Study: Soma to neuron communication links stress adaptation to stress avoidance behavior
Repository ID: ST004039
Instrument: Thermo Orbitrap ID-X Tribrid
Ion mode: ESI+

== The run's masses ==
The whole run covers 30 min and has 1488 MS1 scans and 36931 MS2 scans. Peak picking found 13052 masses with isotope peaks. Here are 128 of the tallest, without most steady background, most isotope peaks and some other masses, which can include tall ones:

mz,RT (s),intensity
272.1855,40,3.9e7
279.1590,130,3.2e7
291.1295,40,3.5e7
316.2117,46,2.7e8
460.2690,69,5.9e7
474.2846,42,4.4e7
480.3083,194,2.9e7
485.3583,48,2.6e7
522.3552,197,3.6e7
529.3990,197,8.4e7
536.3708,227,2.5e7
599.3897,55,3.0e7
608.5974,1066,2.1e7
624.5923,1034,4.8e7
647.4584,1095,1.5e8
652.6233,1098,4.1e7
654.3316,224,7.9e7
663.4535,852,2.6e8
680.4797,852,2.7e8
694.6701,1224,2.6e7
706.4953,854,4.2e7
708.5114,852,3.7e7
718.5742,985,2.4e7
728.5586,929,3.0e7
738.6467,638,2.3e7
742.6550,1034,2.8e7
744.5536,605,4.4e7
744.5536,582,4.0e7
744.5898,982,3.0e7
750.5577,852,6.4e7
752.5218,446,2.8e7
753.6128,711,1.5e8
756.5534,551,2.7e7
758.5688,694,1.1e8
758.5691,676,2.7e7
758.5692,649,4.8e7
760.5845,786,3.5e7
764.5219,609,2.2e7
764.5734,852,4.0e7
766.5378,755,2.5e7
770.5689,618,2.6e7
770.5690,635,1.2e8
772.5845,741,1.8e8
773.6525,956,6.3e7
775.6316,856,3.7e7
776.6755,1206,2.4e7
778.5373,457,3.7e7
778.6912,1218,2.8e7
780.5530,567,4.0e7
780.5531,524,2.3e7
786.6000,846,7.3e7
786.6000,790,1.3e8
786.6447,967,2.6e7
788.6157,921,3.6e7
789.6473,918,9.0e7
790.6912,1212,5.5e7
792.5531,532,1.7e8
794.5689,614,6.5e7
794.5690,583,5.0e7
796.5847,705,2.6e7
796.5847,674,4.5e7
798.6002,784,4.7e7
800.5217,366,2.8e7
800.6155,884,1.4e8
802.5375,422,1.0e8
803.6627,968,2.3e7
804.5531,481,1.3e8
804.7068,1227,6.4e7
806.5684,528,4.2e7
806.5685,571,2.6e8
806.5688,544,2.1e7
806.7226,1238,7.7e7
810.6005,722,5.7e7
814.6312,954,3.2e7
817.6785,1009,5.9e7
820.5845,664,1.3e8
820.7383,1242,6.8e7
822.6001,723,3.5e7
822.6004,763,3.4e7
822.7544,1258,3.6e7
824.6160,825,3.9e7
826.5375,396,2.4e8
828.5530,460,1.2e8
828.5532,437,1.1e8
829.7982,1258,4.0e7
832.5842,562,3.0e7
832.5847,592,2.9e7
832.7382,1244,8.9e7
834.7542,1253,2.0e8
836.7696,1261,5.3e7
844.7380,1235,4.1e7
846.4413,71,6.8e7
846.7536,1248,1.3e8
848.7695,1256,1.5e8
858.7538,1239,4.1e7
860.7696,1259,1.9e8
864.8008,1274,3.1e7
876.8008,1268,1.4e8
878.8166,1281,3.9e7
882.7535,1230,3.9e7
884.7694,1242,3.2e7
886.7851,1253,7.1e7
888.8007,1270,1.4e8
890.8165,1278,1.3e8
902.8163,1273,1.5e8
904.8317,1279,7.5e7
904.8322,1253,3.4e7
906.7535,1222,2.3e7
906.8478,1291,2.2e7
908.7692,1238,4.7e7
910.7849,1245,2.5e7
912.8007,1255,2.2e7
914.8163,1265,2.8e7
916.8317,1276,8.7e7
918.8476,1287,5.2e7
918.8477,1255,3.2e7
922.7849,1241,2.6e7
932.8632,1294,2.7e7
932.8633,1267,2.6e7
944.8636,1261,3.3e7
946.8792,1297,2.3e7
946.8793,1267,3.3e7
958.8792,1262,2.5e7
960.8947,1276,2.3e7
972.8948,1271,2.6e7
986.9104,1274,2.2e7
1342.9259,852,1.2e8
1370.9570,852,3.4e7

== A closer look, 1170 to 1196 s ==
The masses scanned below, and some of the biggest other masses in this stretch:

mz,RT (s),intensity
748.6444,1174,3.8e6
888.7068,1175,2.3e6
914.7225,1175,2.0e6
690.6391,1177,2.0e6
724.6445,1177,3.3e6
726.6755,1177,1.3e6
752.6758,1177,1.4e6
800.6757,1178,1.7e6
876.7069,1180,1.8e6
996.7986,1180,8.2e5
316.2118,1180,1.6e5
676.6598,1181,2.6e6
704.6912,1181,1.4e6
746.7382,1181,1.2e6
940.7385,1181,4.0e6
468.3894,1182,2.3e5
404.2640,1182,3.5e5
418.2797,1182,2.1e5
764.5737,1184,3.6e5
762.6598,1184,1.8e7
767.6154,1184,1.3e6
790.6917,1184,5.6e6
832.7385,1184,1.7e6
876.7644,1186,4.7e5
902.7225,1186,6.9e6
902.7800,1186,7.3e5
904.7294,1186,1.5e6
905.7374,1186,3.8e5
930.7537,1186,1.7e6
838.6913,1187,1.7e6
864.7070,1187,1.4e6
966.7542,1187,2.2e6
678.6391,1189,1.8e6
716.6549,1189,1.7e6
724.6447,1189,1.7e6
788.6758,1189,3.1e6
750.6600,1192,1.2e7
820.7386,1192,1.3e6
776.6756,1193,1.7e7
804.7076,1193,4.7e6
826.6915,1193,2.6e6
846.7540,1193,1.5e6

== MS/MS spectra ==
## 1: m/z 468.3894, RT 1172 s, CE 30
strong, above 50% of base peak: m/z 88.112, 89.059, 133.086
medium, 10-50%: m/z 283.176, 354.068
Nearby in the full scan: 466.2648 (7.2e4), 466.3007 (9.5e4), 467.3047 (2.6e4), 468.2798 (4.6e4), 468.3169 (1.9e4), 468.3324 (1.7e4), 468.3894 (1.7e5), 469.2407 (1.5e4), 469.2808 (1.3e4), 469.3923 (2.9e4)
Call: Best ion formula, uncertain: C24H54NO7+. Estimated probability 0.72.

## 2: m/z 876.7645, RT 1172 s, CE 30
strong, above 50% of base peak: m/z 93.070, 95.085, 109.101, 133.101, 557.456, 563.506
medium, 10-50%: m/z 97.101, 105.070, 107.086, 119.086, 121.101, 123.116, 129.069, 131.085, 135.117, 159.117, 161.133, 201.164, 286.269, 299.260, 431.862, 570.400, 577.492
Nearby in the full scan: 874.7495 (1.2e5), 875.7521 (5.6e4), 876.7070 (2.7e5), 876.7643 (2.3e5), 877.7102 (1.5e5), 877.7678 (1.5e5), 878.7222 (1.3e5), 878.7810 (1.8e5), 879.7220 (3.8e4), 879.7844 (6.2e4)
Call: The ion is C54H102NO7+. Estimated probability 0.98. Likely class: Glycerolipids. The spectrum may be mixed.
Peak assignments: 93.070 C7H9+; 95.085 C7H11+; 97.101 C7H13+; 105.070 C8H9+; 107.086 C8H11+; 109.101 C8H13+; 119.086 C9H11+; 121.101 C9H13+; 123.116 C9H15+; 129.069 C10H9+; 131.085 C10H11+; 133.101 C10H13+; 135.117 C10H15+; 159.117 C12H15+; 201.164 C15H21+; 299.260 C21H33N+•

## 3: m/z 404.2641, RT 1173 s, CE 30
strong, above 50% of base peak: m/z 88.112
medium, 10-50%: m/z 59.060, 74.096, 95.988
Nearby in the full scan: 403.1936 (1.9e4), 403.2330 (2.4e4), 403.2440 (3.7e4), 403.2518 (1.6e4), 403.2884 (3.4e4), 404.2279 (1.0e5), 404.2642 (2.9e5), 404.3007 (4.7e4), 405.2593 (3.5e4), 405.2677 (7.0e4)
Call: Best ion formula, uncertain: C20H38NO7+. This scan alone may not settle the call. Estimated probability 0.83.
Peak assignments: 74.096 C4H12N+; 88.112 C5H14N+

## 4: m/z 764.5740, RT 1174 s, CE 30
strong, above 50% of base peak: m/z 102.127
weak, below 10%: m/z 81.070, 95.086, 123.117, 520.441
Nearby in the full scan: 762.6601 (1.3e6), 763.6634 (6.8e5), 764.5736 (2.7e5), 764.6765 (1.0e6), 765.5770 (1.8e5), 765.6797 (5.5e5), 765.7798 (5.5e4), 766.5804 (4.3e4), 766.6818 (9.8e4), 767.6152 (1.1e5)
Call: Low-mass fragments fit 102.127 C6H16N+, 95.086 C7H11+, 81.070 C6H9+. No confident formula. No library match. The spectrum may be mixed.

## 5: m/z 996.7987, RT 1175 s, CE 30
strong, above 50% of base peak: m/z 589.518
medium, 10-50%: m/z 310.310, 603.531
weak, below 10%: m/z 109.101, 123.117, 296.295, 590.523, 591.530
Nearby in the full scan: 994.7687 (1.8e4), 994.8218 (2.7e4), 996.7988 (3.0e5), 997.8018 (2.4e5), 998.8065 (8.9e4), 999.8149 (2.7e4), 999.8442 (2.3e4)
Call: Tentatively CCCCCC=CCC=CCCCCCCCC(=O)OC(COC(=O)CCCCCCCCCCCCCCCC)COP(=O)(O)OCCNC(=O)CCCCCCCCCCCCCCCCC or a related isomer (C58H110NO9P, [M+H]+). Estimated probability 0.53.
Peak assignments: 109.101 C8H13+; 123.117 C9H15+; 296.295 C19H38NO+; 310.310 C20H40NO+; 589.518 C38H69O4+
Structure candidates for C58H110NO9P [M+H]+, most likely first: CCCCCC=CCC=CCCCCCCCC(=O)OC(COC(=O)CCCCCCCCCCCCCCCC)COP(=O)(O)OCCNC(=O)CCCCCCCCCCCCCCCCC, p=0.19; CCCCCC=CCC=CCCCCCCCC(=O)OCC(COP(=O)(O)OCCNC(=O)CCCCCCCCCCCCCCCCC)OC(=O)CCCCCCCCCCCCCCCC, p=0.13; none of these, p=0.68

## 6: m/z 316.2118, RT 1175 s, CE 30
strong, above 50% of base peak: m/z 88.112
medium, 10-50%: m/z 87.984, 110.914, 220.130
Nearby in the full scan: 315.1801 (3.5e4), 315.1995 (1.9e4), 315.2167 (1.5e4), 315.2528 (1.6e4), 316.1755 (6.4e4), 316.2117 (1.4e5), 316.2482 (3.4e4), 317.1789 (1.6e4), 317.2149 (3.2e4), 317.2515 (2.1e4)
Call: Best ion formula, uncertain: C16H30NO5+. This scan alone may not settle the call. Estimated probability 0.82.
Peak assignments: 88.112 C5H14N+
Structure candidates for C16H26O5 [M+NH4]+, most likely first: Artemether, COC1OC2OC3(C)CCC4C(C)CCC(C1C)C24OO3, p=0.27; none of these, p=0.73

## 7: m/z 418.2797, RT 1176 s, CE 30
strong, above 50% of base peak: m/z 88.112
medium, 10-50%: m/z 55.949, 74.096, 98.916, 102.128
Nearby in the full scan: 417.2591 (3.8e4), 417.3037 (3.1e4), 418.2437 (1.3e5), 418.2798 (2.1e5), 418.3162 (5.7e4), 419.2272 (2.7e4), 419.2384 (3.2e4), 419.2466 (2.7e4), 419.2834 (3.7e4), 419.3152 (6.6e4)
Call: Best ion formula, uncertain: C21H40NO7+. This scan alone may not settle the call. Estimated probability 0.83. The spectrum may be mixed.
Peak assignments: 74.096 C4H12N+; 88.112 C5H14N+; 102.128 C6H16N+

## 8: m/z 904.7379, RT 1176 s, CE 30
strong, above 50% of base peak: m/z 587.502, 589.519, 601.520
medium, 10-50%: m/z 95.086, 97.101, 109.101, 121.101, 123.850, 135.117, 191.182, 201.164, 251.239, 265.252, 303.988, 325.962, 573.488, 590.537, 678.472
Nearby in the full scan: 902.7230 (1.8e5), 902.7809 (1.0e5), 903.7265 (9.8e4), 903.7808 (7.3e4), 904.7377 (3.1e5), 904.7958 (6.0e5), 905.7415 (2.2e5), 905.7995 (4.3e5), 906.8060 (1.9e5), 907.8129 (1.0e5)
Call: Best ion formula, uncertain: C58H98NO6+. This scan alone may not settle the call. Estimated probability 0.74. The spectrum may be mixed.
Peak assignments: 95.086 C7H11+; 97.101 C7H13+; 109.101 C8H13+; 121.101 C9H13+; 135.117 C10H15+; 201.164 C15H21+; 265.252 C18H33O+; 573.488 C37H65O4+; 587.502 C38H67O4+; 589.519 C38H69O4+; 601.520 C42H67NO+•; 678.472 C42H64NO6+

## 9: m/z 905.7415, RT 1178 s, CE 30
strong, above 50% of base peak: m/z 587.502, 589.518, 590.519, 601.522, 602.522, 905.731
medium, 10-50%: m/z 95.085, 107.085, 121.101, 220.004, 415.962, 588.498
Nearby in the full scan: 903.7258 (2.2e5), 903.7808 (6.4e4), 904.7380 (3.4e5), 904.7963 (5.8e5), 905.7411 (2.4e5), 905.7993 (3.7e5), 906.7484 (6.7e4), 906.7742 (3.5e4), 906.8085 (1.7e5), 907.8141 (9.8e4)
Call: Best ion formula, uncertain: C58H98NO6+. The selected precursor is its M+1 isotope peak. Estimated probability 0.74. The spectrum may be mixed.

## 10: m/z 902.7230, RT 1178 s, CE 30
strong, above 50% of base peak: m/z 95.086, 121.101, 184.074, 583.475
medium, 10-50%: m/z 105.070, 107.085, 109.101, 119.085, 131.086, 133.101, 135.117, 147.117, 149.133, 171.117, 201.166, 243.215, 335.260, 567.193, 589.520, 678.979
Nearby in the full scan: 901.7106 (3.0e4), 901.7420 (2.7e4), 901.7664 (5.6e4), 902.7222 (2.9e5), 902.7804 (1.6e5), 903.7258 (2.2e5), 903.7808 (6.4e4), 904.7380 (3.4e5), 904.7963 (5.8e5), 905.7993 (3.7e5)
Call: Low-mass fragments fit 171.117 C13H15+, 133.101 C10H13+, 121.101 C9H13+, 119.085 C9H11+, 109.101 C8H13+, 107.085 C8H11+, 105.070 C8H9+, 95.086 C7H11+. No confident formula. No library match.

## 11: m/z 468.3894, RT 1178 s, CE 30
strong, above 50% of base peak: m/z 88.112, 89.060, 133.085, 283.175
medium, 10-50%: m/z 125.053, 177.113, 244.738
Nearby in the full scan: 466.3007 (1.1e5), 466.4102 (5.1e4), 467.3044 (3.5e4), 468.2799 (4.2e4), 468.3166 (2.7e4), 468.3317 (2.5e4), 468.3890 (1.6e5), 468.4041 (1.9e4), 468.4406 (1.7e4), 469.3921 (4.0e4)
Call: Best ion formula, uncertain: C24H54NO7+. Estimated probability 0.77. Likely class: Organooxygen compounds.
Peak assignments: 283.175 C12H27O7+

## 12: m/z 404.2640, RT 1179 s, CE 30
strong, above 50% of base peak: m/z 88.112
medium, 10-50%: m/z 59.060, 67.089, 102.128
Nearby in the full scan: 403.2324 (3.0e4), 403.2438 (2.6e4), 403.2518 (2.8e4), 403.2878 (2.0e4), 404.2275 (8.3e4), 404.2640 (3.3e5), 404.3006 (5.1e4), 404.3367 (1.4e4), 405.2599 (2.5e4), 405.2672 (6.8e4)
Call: Best ion formula, uncertain: C20H38NO7+. This scan alone may not settle the call. Estimated probability 0.83.
Peak assignments: 88.112 C5H14N+; 102.128 C6H16N+

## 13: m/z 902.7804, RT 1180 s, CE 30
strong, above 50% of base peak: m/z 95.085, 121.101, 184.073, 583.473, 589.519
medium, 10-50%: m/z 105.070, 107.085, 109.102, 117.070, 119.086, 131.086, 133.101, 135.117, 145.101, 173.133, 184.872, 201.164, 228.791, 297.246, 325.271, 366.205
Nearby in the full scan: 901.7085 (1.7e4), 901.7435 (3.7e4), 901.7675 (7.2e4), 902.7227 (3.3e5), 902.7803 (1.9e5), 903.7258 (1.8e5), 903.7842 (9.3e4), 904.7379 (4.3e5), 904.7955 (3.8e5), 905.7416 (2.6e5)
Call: Low-mass fragments fit 173.133 C13H17+, 145.101 C11H13+, 133.101 C10H13+, 121.101 C9H13+, 119.086 C9H11+, 117.070 C9H9+, 107.085 C8H11+, 105.070 C8H9+, 95.085 C7H11+. No confident formula. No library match. The spectrum may be mixed.

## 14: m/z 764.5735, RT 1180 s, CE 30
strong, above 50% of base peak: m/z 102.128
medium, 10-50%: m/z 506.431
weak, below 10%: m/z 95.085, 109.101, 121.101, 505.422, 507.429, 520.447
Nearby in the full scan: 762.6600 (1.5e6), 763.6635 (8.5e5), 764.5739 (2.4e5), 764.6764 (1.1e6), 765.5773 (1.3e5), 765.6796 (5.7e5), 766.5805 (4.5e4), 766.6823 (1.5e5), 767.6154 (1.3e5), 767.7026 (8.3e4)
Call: Low-mass fragments fit 109.101 C8H13+, 102.128 C6H16N+, 95.085 C7H11+. No confident formula. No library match. The spectrum may be mixed.

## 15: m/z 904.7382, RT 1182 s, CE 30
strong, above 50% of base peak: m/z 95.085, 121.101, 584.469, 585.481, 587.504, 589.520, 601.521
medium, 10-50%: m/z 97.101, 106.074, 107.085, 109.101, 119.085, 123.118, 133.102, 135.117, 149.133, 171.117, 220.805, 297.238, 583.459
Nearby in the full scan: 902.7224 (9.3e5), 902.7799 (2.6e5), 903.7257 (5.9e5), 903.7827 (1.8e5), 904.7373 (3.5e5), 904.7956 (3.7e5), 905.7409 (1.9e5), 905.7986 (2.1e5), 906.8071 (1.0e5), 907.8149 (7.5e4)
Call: Best ion formula, uncertain: C58H98NO6+. Estimated probability 0.55. The spectrum may be mixed.
Peak assignments: 95.085 C7H11+; 97.101 C7H13+; 107.085 C8H11+; 109.101 C8H13+; 119.085 C9H11+; 121.101 C9H13+; 123.118 C9H15+; 135.117 C10H15+; 149.133 C11H17+; 171.117 C13H15+; 583.459 C37H61NO4+•; 587.504 C38H67O4+; 589.520 C41H67NO+•; 601.521 C42H67NO+•

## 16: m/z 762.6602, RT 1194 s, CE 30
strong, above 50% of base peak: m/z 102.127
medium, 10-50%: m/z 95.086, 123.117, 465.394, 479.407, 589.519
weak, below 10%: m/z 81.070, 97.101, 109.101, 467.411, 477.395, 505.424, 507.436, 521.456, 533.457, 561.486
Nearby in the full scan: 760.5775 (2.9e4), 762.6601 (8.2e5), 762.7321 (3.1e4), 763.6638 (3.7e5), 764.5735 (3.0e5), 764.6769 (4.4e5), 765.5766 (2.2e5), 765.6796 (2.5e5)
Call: The ion is C47H88NO6+. Estimated probability 0.97.
Peak assignments: 81.070 C6H9+; 95.086 C7H11+; 97.101 C7H13+; 109.101 C8H13+; 123.117 C9H15+; 465.394 C29H53O4+; 505.424 C32H57O4+; 521.456 C33H61O4+; 561.486 C36H65O4+; 589.519 C38H69O4+

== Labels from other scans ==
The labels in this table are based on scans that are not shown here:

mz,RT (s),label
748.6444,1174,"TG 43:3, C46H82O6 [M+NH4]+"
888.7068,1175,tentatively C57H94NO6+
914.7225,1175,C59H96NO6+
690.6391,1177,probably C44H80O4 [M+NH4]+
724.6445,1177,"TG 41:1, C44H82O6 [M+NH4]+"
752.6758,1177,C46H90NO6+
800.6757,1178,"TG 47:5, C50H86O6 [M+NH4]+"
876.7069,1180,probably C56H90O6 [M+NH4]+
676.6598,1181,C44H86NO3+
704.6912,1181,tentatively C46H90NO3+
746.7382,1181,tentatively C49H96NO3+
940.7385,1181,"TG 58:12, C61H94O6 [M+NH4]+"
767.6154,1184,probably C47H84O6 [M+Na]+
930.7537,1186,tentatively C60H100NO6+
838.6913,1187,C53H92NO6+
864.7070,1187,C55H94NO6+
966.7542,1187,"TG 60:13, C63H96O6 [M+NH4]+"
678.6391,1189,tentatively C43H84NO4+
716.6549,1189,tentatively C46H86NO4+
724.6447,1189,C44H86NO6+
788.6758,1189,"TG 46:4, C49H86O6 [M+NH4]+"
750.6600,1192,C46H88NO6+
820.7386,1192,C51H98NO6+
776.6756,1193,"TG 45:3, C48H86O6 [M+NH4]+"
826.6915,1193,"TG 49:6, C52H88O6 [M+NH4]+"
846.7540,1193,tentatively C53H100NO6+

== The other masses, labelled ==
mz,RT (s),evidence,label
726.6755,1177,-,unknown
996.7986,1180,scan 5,"tentatively CCCCCC=CCC=CCCCCCCCC(=O)OC(COC(=O)CCCCCCCCCCCCCCCC)COP(=O)(O)OCCNC(=O)CCCCCCCCCCCCCCCCC or an isomer, C58H110NO9P [M+H]+"
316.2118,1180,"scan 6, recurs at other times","tentatively C16H30NO5+ (perhaps background, or a peak's tail)"
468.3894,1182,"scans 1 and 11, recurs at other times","tentatively C24H54NO7+ (perhaps background, or a peak's tail)"
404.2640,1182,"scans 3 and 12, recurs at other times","tentatively C20H38NO7+ (perhaps background, or a peak's tail)"
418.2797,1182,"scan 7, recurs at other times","tentatively C21H40NO7+ (the spectrum may be mixed) (perhaps background, or a peak's tail)"
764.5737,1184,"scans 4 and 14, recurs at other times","unknown (perhaps background, or a peak's tail)"
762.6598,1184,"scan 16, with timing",probably [M+NH4]+ of the molecule that gives 767.6154 (C47H84O6)
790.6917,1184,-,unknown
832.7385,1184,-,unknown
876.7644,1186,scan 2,C54H102NO7+ (the spectrum may be mixed)
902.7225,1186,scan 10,unknown
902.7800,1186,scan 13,unknown
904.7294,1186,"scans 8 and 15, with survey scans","probably an isotope peak of 902.7225, and not the ion that its scan alone suggests"
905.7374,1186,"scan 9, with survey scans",probably an isotope peak of 902.7225
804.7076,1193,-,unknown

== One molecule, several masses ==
- At 1184 s, 2 masses probably come from one molecule, C47H84O6: 767.6154 [M+Na]+ and 762.6598 [M+NH4]+.